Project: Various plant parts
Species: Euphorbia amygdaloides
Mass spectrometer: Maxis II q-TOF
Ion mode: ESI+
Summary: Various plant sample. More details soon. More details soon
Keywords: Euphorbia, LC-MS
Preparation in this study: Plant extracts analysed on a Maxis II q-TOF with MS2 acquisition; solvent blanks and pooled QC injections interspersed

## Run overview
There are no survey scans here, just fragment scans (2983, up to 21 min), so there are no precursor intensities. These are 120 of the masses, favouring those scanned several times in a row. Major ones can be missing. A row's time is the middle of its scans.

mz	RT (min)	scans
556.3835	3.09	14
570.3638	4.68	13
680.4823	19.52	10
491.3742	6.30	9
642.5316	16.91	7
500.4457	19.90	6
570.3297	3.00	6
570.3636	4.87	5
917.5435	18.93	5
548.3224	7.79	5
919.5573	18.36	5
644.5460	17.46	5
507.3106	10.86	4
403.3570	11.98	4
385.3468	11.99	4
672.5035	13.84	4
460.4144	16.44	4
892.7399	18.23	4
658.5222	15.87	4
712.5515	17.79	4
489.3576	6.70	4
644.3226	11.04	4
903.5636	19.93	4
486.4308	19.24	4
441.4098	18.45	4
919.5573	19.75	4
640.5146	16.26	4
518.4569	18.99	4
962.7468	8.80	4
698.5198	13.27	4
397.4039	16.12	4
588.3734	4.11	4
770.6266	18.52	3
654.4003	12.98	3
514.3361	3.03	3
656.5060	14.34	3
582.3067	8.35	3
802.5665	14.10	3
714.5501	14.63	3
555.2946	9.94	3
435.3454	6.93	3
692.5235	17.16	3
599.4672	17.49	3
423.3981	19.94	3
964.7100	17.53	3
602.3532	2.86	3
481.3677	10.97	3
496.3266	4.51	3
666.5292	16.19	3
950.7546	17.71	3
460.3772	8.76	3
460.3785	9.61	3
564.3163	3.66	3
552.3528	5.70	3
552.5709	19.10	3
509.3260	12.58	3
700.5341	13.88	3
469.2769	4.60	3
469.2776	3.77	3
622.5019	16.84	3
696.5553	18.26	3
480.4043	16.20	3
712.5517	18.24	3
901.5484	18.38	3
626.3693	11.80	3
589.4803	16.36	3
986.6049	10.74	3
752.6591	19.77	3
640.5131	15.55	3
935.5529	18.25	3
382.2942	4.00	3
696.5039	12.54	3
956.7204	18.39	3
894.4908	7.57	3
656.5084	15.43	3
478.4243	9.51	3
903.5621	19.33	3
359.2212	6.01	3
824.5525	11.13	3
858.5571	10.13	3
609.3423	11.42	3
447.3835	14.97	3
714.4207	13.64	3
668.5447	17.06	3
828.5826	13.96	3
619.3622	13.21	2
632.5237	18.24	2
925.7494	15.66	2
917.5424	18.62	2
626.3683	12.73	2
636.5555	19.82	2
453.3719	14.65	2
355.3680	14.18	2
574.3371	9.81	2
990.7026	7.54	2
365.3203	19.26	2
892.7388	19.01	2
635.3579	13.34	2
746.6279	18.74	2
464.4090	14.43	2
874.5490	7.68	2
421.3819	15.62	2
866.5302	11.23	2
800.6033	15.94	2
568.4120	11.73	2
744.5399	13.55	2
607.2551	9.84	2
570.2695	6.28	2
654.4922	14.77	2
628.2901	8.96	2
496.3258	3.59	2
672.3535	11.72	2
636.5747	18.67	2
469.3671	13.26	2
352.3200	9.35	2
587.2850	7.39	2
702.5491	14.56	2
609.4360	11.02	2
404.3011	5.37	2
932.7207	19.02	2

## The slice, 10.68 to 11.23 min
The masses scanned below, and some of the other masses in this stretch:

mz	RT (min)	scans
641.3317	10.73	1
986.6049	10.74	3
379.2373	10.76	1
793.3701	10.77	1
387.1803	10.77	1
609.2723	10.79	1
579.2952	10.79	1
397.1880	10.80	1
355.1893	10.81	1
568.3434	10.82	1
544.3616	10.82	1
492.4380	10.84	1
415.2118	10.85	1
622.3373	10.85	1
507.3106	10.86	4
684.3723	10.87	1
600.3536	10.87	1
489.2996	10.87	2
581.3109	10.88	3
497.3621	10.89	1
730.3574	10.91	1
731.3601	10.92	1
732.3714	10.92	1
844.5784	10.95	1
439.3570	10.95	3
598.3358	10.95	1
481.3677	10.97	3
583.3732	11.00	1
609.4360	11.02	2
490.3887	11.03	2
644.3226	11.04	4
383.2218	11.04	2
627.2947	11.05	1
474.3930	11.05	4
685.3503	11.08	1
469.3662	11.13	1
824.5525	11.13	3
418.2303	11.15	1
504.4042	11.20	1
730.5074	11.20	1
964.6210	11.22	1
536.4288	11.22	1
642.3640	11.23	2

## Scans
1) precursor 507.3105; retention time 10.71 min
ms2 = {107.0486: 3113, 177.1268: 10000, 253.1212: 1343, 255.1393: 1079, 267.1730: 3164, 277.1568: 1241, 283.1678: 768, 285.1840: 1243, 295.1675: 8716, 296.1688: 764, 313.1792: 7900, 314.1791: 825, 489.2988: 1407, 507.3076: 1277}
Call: Ion formula C32H43O5+; adduct and structure open. Confidence 0.91.
Assigned peaks:
- 107.0486 = C7H7O+
- 177.1268 = C12H17O+
- 253.1212 = C17H17O2+
- 267.1730 = C19H23O+
- 277.1568 = C20H21O+
- 283.1678 = C19H23O2+
- 285.1840 = C19H25O2+
- 295.1675 = C20H23O2+
- 313.1792 = C20H25O3+ loss of C12H18O2
- 489.2988 = C32H41O4+ loss of H2O
- 507.3076 = C32H43O5+ precursor

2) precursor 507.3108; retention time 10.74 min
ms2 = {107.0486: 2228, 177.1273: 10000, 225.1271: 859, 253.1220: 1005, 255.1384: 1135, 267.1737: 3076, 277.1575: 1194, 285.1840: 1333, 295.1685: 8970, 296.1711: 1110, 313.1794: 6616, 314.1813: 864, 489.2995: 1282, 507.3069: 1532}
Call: Ion formula C32H43O5+; adduct and structure open. Confidence 0.91.
Assigned peaks:
- 107.0486 = C7H7O+
- 177.1273 = C12H17O+
- 225.1271 = C16H17O+
- 253.1220 = C17H17O2+
- 267.1737 = C19H23O+
- 277.1575 = C20H21O+
- 285.1840 = C19H25O2+
- 295.1685 = C20H23O2+
- 313.1794 = C20H25O3+ loss of C12H18O2
- 489.2995 = C32H41O4+ loss of H2O
- 507.3069 = C32H43O5+ precursor

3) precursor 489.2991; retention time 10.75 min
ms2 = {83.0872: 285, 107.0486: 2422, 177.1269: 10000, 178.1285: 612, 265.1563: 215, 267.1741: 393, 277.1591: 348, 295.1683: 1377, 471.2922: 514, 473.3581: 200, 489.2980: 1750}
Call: Best ion formula, uncertain: C32H41O4+. Another ion of the same compound would help confirm this. Confidence 0.89.
Assigned peaks:
- 107.0486 = C7H7O+
- 177.1269 = C12H17O+
- 295.1683 = C20H23O2+ loss of C12H18O2
- 489.2980 = C32H41O4+ precursor

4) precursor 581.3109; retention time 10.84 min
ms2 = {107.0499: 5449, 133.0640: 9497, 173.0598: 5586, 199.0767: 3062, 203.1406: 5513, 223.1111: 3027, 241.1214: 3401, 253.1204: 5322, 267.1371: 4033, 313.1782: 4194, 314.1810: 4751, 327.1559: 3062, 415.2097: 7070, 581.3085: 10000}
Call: Best ion formula, uncertain: C34H45O8+. This scan alone may not settle the call.

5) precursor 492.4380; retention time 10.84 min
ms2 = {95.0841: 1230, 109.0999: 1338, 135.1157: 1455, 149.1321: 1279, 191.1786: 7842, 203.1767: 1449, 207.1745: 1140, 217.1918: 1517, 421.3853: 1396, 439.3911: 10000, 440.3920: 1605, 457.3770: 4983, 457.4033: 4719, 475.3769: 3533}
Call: Best ion formula, uncertain: C31H58NO3+. This scan alone may not settle the call. Confidence 0.69.
Assigned peaks:
- 95.0841 = C7H11+
- 109.0999 = C8H13+
- 135.1157 = C10H15+
- 149.1321 = C11H17+
- 191.1786 = C14H23+
- 439.3911 = C31H51O+ loss of 2 H2O + NH3
- 457.4033 = C31H53O2+ loss of H2O + NH3

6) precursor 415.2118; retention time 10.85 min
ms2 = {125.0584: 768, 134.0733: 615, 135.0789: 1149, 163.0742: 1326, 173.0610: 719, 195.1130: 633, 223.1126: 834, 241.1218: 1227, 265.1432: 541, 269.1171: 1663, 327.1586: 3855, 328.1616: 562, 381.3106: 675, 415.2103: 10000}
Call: C24H31O6+; most likely C24H30O6 as [M+H]+. No structure assigned. Confidence 0.80.
Assigned peaks:
- 125.0584 = C7H9O2+
- 135.0789 = C9H11O+
- 163.0742 = C10H11O2+
- 241.1218 = C16H17O2+ loss of C8H14O4
- 265.1432 = C15H21O4+ loss of C9H10O2
- 327.1586 = C20H23O4+ loss of C4H8O2
- 415.2103 = C24H31O6+ precursor

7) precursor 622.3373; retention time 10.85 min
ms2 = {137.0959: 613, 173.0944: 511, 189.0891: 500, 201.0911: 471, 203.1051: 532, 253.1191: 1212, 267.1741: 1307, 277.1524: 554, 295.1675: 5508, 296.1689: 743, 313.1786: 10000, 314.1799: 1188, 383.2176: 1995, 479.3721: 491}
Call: Best ion formula, uncertain: C36H48NO8+. Confidence 0.54.
Assigned peaks:
- 137.0959 = C9H13O+
- 173.0944 = C12H13O+
- 189.0891 = C12H13O2+
- 203.1051 = C13H15O2+
- 267.1741 = C19H23O+
- 295.1675 = C20H23O2+
- 313.1786 = C20H25O3+

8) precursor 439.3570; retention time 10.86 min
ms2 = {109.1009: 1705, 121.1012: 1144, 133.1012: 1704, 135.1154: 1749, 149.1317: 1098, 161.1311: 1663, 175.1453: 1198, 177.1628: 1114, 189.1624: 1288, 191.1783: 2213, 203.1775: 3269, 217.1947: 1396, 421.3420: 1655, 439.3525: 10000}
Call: Ion formula C30H47O2+; adduct and structure open. Confidence 1.00.
Assigned peaks:
- 109.1009 = C8H13+
- 135.1154 = C10H15+
- 149.1317 = C11H17+
- 177.1628 = C13H21+
- 189.1624 = C14H21+
- 191.1783 = C14H23+
- 203.1775 = C15H23+
- 217.1947 = C16H25+
- 439.3525 = C30H47O2+ precursor

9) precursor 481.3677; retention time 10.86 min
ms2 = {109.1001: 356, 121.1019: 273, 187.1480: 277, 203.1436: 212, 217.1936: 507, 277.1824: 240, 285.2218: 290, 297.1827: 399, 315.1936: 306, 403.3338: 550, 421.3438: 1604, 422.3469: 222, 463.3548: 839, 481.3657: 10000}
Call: Ion formula C32H49O3+; adduct and structure open. Confidence 0.95.
Assigned peaks:
- 109.1001 = C8H13+
- 187.1480 = C14H19+
- 217.1936 = C16H25+
- 297.1827 = C20H25O2+ loss of C12H24O
- 315.1936 = C20H27O3+ loss of C12H22
- 403.3338 = C30H43+ loss of C2H6O3
- 421.3438 = C30H45O+ loss of C2H4O2
- 463.3548 = C32H47O2+ loss of H2O
- 481.3657 = C32H49O3+ precursor

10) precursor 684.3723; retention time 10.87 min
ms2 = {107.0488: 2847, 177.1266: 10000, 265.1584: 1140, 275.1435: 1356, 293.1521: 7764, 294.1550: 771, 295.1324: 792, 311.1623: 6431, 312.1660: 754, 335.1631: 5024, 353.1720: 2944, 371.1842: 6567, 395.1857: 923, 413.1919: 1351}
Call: Best ion formula, uncertain: C38H54NO10+. Confidence 0.74.
Assigned peaks:
- 107.0488 = C7H7O+
- 177.1266 = C12H17O+
- 265.1584 = C19H21O+
- 293.1521 = C20H21O2+
- 295.1324 = C19H19O3+
- 311.1623 = C20H23O3+
- 335.1631 = C22H23O3+
- 353.1720 = C22H25O4+
- 371.1842 = C22H27O5+
- 413.1919 = C24H29O6+

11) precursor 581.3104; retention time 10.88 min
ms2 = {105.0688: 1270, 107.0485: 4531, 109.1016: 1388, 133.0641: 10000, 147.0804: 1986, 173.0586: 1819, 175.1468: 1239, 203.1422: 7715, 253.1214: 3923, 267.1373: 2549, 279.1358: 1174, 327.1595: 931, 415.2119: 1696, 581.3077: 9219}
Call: Best ion formula, uncertain: C34H45O8+. Confidence 0.82.
Assigned peaks:
- 105.0688 = C8H9+
- 107.0485 = C7H7O+
- 133.0641 = C9H9O+
- 147.0804 = C10H11O+
- 173.0586 = C11H9O2+
- 175.1468 = C13H19+
- 203.1422 = C14H19O+
- 253.1214 = C17H17O2+
- 267.1373 = C18H19O2+
- 279.1358 = C19H19O2+
- 581.3077 = C34H45O8+ precursor

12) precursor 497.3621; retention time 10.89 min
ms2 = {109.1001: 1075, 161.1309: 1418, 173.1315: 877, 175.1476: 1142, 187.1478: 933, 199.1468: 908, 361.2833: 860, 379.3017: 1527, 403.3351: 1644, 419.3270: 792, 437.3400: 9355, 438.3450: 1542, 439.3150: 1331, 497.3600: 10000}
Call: Ion formula C32H49O4+; adduct and structure open. Confidence 1.00.
Assigned peaks:
- 109.1001 = C8H13+
- 173.1315 = C13H17+
- 175.1476 = C13H19+
- 187.1478 = C14H19+
- 199.1468 = C15H19+
- 403.3351 = C30H43+ loss of C2H6O4
- 419.3270 = C30H43O+ loss of C2H6O3
- 437.3400 = C30H45O2+ loss of C2H4O2
- 497.3600 = C32H49O4+ precursor

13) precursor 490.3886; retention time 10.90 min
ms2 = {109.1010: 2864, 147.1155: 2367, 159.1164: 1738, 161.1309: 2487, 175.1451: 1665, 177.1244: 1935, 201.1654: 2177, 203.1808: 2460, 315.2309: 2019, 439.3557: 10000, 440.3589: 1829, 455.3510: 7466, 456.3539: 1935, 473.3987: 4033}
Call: Best ion formula, uncertain: C30H52NO4+.

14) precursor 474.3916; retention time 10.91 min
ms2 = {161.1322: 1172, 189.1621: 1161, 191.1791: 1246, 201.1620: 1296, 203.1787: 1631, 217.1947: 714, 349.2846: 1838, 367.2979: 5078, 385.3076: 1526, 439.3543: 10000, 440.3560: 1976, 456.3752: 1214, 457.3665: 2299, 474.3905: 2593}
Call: Best ion formula, uncertain: C30H52NO3+. Confidence 0.54.
Assigned peaks:
- 189.1621 = C14H21+
- 191.1791 = C14H23+
- 201.1620 = C15H21+
- 203.1787 = C15H23+
- 217.1947 = C16H25+
- 385.3076 = C26H41O2+ loss of C4H11NO
- 439.3543 = C30H47O2+ loss of H2O + NH3
- 457.3665 = C30H49O3+ loss of NH3
- 474.3905 = C30H52NO3+ precursor

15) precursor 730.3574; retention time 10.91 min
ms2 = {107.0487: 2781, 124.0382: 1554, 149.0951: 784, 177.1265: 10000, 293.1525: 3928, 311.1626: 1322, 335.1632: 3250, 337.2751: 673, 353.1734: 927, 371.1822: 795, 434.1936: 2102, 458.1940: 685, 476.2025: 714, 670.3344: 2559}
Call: Precursor loses C2H4O2 to 670.3344. Fragments with one fitting formula: 149.0951 C10H13O+, 107.0487 C7H7O+. Candidate ion formulas, none certain: C42H52NO10+ 0.38. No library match.

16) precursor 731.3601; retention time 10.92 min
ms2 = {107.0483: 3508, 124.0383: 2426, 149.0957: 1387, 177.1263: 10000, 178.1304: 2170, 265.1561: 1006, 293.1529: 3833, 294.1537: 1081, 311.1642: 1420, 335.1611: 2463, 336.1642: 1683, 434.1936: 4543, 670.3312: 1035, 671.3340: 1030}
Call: Fragments with one fitting formula: 149.0957 C10H13O+. No formula scored well. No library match.

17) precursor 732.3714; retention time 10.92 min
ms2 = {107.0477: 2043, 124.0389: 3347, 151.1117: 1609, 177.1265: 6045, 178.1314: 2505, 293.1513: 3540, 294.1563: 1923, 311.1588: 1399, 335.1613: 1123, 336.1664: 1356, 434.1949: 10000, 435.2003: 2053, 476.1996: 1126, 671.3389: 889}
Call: Fragments with one fitting formula: 151.1117 C10H15O+, 124.0389 C6H6NO2+. No formula scored well. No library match.

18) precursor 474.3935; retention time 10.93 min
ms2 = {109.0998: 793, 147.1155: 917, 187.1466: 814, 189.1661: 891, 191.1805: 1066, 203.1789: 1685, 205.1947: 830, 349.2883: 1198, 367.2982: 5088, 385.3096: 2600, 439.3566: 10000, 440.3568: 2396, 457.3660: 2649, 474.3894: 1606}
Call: C30H52NO3+; most likely C30H48O3 as [M+NH4]+. No structure assigned. Confidence 0.93.
Assigned peaks:
- 109.0998 = C8H13+
- 147.1155 = C11H15+
- 187.1466 = C14H19+
- 203.1789 = C15H23+
- 205.1947 = C15H25+
- 385.3096 = C26H41O2+ loss of C4H11NO
- 439.3566 = C30H47O2+ loss of H2O + NH3
- 457.3660 = C30H49O3+ loss of NH3
- 474.3894 = C30H52NO3+ precursor

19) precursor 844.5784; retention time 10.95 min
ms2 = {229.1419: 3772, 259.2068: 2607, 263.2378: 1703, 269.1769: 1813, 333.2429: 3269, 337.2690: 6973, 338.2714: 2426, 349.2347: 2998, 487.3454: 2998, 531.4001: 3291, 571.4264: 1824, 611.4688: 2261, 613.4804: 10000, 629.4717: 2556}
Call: No formula scored well. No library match.

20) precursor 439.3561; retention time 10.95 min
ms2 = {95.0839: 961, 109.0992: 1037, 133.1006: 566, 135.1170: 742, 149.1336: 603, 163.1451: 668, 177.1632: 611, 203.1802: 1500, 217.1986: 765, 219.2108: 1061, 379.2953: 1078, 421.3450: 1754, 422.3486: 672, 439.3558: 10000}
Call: Ion formula C30H47O2+; adduct and structure open.

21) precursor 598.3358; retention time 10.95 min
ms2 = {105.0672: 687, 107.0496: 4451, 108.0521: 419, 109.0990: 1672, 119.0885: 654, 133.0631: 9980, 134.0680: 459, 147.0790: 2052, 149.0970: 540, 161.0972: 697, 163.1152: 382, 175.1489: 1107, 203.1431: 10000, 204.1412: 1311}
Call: Best ion formula, uncertain: C34H48NO8+. Another ion of the same compound would help confirm this.

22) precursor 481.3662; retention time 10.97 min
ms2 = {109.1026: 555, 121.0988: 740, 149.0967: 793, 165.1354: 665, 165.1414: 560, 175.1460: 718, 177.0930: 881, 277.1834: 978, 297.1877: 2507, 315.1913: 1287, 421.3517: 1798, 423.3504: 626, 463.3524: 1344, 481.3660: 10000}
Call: Ion formula C32H49O3+; adduct and structure open. This scan alone may not settle the call.

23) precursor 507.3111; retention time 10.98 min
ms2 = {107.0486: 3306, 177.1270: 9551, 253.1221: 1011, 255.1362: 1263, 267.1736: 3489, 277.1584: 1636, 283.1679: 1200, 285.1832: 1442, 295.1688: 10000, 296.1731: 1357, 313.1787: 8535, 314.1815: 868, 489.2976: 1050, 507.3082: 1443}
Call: Ion formula C32H43O5+; adduct and structure open. Confidence 0.91.
Assigned peaks:
- 107.0486 = C7H7O+
- 177.1270 = C12H17O+
- 253.1221 = C17H17O2+
- 255.1362 = C17H19O2+
- 267.1736 = C19H23O+
- 277.1584 = C20H21O+
- 283.1679 = C19H23O2+
- 285.1832 = C19H25O2+
- 295.1688 = C20H23O2+
- 313.1787 = C20H25O3+ loss of C12H18O2
- 489.2976 = C32H41O4+ loss of H2O
- 507.3082 = C32H43O5+ precursor

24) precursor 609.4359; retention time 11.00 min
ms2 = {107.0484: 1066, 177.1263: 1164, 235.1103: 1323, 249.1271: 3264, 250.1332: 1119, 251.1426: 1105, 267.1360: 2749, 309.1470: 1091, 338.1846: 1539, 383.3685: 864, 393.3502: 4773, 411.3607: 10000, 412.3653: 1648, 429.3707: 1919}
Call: C35H61O8+; most likely C35H60O8 as [M+H]+. No structure assigned. Confidence 0.86. Likely class: Steroids and steroid derivatives.
Assigned peaks:
- 107.0484 = C7H7O+
- 177.1263 = C12H17O+
- 235.1103 = C17H15O+
- 249.1271 = C18H17O+
- 251.1426 = C18H19O+
- 267.1360 = C18H19O2+
- 309.1470 = C20H21O3+
- 411.3607 = C29H47O+ loss of C6H14O7
- 429.3707 = C29H49O2+ loss of C6H12O6

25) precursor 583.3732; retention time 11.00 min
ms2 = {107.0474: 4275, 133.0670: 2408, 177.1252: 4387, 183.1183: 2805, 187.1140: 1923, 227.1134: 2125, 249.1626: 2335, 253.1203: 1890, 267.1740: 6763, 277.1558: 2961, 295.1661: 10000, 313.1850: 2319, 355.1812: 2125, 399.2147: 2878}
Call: Best ion formula, uncertain: C34H51N2O6+.

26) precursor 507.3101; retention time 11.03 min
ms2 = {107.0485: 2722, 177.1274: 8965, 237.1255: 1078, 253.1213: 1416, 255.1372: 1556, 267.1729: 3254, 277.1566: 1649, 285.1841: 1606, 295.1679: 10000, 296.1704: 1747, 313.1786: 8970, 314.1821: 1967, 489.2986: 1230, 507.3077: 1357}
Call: Ion formula C32H43O5+; adduct and structure open. Confidence 0.91.
Assigned peaks:
- 107.0485 = C7H7O+
- 177.1274 = C12H17O+
- 237.1255 = C17H17O+
- 253.1213 = C17H17O2+
- 255.1372 = C17H19O2+
- 267.1729 = C19H23O+
- 277.1566 = C20H21O+
- 285.1841 = C19H25O2+
- 295.1679 = C20H23O2+
- 313.1786 = C20H25O3+ loss of C12H18O2
- 489.2986 = C32H41O4+ loss of H2O
- 507.3077 = C32H43O5+ precursor

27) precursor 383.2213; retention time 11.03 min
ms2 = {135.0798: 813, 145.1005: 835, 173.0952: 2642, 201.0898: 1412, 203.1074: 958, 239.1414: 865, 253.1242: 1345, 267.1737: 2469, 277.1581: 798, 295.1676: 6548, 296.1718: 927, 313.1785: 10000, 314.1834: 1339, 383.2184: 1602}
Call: Ion formula C24H31O4+; adduct and structure open. Confidence 0.97.
Assigned peaks:
- 135.0798 = C9H11O+
- 145.1005 = C11H13+
- 173.0952 = C12H13O+
- 201.0898 = C13H13O2+ loss of C11H18O2
- 239.1414 = C17H19O+ loss of C7H12O3
- 267.1737 = C19H23O+ loss of C5H8O3
- 277.1581 = C20H21O+ loss of C4H10O3
- 295.1676 = C20H23O2+ loss of C4H8O2
- 313.1785 = C20H25O3+ loss of C4H6O
- 383.2184 = C24H31O4+ precursor

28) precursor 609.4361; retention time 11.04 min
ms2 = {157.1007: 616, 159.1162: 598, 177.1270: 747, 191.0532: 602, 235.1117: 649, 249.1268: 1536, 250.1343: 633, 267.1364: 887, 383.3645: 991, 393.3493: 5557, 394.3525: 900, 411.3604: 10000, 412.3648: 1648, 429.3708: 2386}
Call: C35H61O8+; most likely C35H60O8 as [M+H]+. No structure assigned. Confidence 0.91. Likely class: Steroids and steroid derivatives.
Assigned peaks:
- 157.1007 = C12H13+
- 159.1162 = C12H15+
- 177.1270 = C12H17O+
- 191.0532 = C7H11O6+
- 249.1268 = C18H17O+
- 267.1364 = C18H19O2+
- 383.3645 = C28H47+
- 411.3604 = C29H47O+ loss of C6H14O7
- 429.3708 = C29H49O2+ loss of C6H12O6

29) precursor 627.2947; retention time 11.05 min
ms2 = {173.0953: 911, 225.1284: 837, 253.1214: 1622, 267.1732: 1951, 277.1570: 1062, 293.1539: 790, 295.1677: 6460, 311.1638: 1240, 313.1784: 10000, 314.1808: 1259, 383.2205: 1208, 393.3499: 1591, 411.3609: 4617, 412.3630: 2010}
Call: Best ion formula, uncertain: C38H43O8+. Confidence 0.62.
Assigned peaks:
- 173.0953 = C12H13O+
- 253.1214 = C17H17O2+
- 267.1732 = C19H23O+
- 277.1570 = C20H21O+
- 295.1677 = C20H23O2+
- 311.1638 = C20H23O3+
- 313.1784 = C20H25O3+
- 383.2205 = C24H31O4+

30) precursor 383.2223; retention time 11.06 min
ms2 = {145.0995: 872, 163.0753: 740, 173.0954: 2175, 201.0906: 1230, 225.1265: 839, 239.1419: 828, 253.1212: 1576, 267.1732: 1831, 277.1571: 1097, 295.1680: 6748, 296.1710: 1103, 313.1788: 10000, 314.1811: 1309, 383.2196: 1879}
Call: Ion formula C24H31O4+; adduct and structure open. Confidence 0.97.
Assigned peaks:
- 145.0995 = C11H13+
- 163.0753 = C10H11O2+
- 173.0954 = C12H13O+
- 201.0906 = C13H13O2+ loss of C11H18O2
- 225.1265 = C16H17O+ loss of C8H14O3
- 239.1419 = C17H19O+ loss of C7H12O3
- 253.1212 = C17H17O2+ loss of C7H14O2
- 267.1732 = C19H23O+ loss of C5H8O3
- 277.1571 = C20H21O+ loss of C4H10O3
- 295.1680 = C20H23O2+ loss of C4H8O2
- 313.1788 = C20H25O3+ loss of C4H6O
- 383.2196 = C24H31O4+ precursor

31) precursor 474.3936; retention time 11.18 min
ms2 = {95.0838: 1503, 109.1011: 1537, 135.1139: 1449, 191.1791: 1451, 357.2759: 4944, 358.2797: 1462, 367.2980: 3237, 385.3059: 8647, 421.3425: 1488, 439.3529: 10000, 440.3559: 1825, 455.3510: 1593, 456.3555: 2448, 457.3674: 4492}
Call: C30H52NO3+; most likely C30H48O3 as [M+NH4]+. No structure assigned. Confidence 0.92.
Assigned peaks:
- 109.1011 = C8H13+
- 191.1791 = C14H23+
- 357.2759 = C24H37O2+ loss of C6H15NO
- 421.3425 = C30H45O+ loss of 2 H2O + NH3
- 439.3529 = C30H47O2+ loss of H2O + NH3
- 456.3555 = C30H48O3+•

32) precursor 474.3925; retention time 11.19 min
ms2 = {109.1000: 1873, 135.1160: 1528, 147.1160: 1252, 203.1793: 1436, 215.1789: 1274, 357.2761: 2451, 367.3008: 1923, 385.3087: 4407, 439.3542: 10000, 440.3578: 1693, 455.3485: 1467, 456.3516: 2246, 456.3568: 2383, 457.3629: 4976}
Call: C30H52NO3+; most likely C30H48O3 as [M+NH4]+. No structure assigned. Confidence 0.91.
Assigned peaks:
- 109.1000 = C8H13+
- 135.1160 = C10H15+
- 147.1160 = C11H15+
- 203.1793 = C15H23+
- 215.1789 = C16H23+
- 357.2761 = C24H37O2+ loss of C6H15NO
- 385.3087 = C26H41O2+ loss of C4H11NO
- 439.3542 = C30H47O2+ loss of H2O + NH3
- 456.3568 = C30H48O3+•
- 457.3629 = C30H49O3+ loss of NH3

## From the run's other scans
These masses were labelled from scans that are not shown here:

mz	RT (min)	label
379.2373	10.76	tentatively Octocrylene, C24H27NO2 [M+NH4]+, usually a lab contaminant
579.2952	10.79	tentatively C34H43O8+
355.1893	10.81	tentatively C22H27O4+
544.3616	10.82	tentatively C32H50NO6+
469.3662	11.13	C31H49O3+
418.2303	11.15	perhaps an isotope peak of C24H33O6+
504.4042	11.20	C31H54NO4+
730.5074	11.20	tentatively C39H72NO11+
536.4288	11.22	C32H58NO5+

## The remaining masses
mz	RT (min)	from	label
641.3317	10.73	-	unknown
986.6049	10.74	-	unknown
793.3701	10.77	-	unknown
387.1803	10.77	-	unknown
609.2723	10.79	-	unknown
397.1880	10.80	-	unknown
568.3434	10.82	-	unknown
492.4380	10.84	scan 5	tentatively C31H58NO3+
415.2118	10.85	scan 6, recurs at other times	probably C24H30O6 [M+H]+ (perhaps background, or a peak's tail)
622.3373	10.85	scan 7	tentatively C36H48NO8+
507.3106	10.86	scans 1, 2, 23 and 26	C32H43O5+
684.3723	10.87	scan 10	tentatively C38H54NO10+
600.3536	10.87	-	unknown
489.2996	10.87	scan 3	tentatively C32H41O4+
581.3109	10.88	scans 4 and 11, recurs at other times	tentatively C34H45O8+ (perhaps background, or a peak's tail)
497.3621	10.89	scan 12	C32H49O4+
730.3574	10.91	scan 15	unknown
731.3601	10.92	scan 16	unknown
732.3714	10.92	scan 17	unknown
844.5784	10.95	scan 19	unknown
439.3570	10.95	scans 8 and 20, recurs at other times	C30H47O2+ (perhaps background, or a peak's tail)
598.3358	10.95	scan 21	tentatively C34H48NO8+
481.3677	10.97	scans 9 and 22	C32H49O3+
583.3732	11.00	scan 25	tentatively C34H51N2O6+
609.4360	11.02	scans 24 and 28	probably C35H60O8 [M+H]+
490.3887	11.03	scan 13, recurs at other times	tentatively C30H52NO4+ (perhaps background, or a peak's tail)
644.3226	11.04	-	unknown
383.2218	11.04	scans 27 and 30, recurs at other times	C24H31O4+ (perhaps background, or a peak's tail)
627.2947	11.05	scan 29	tentatively C38H43O8+
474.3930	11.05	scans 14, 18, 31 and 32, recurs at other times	probably C30H48O3 [M+NH4]+ (perhaps background, or a peak's tail)
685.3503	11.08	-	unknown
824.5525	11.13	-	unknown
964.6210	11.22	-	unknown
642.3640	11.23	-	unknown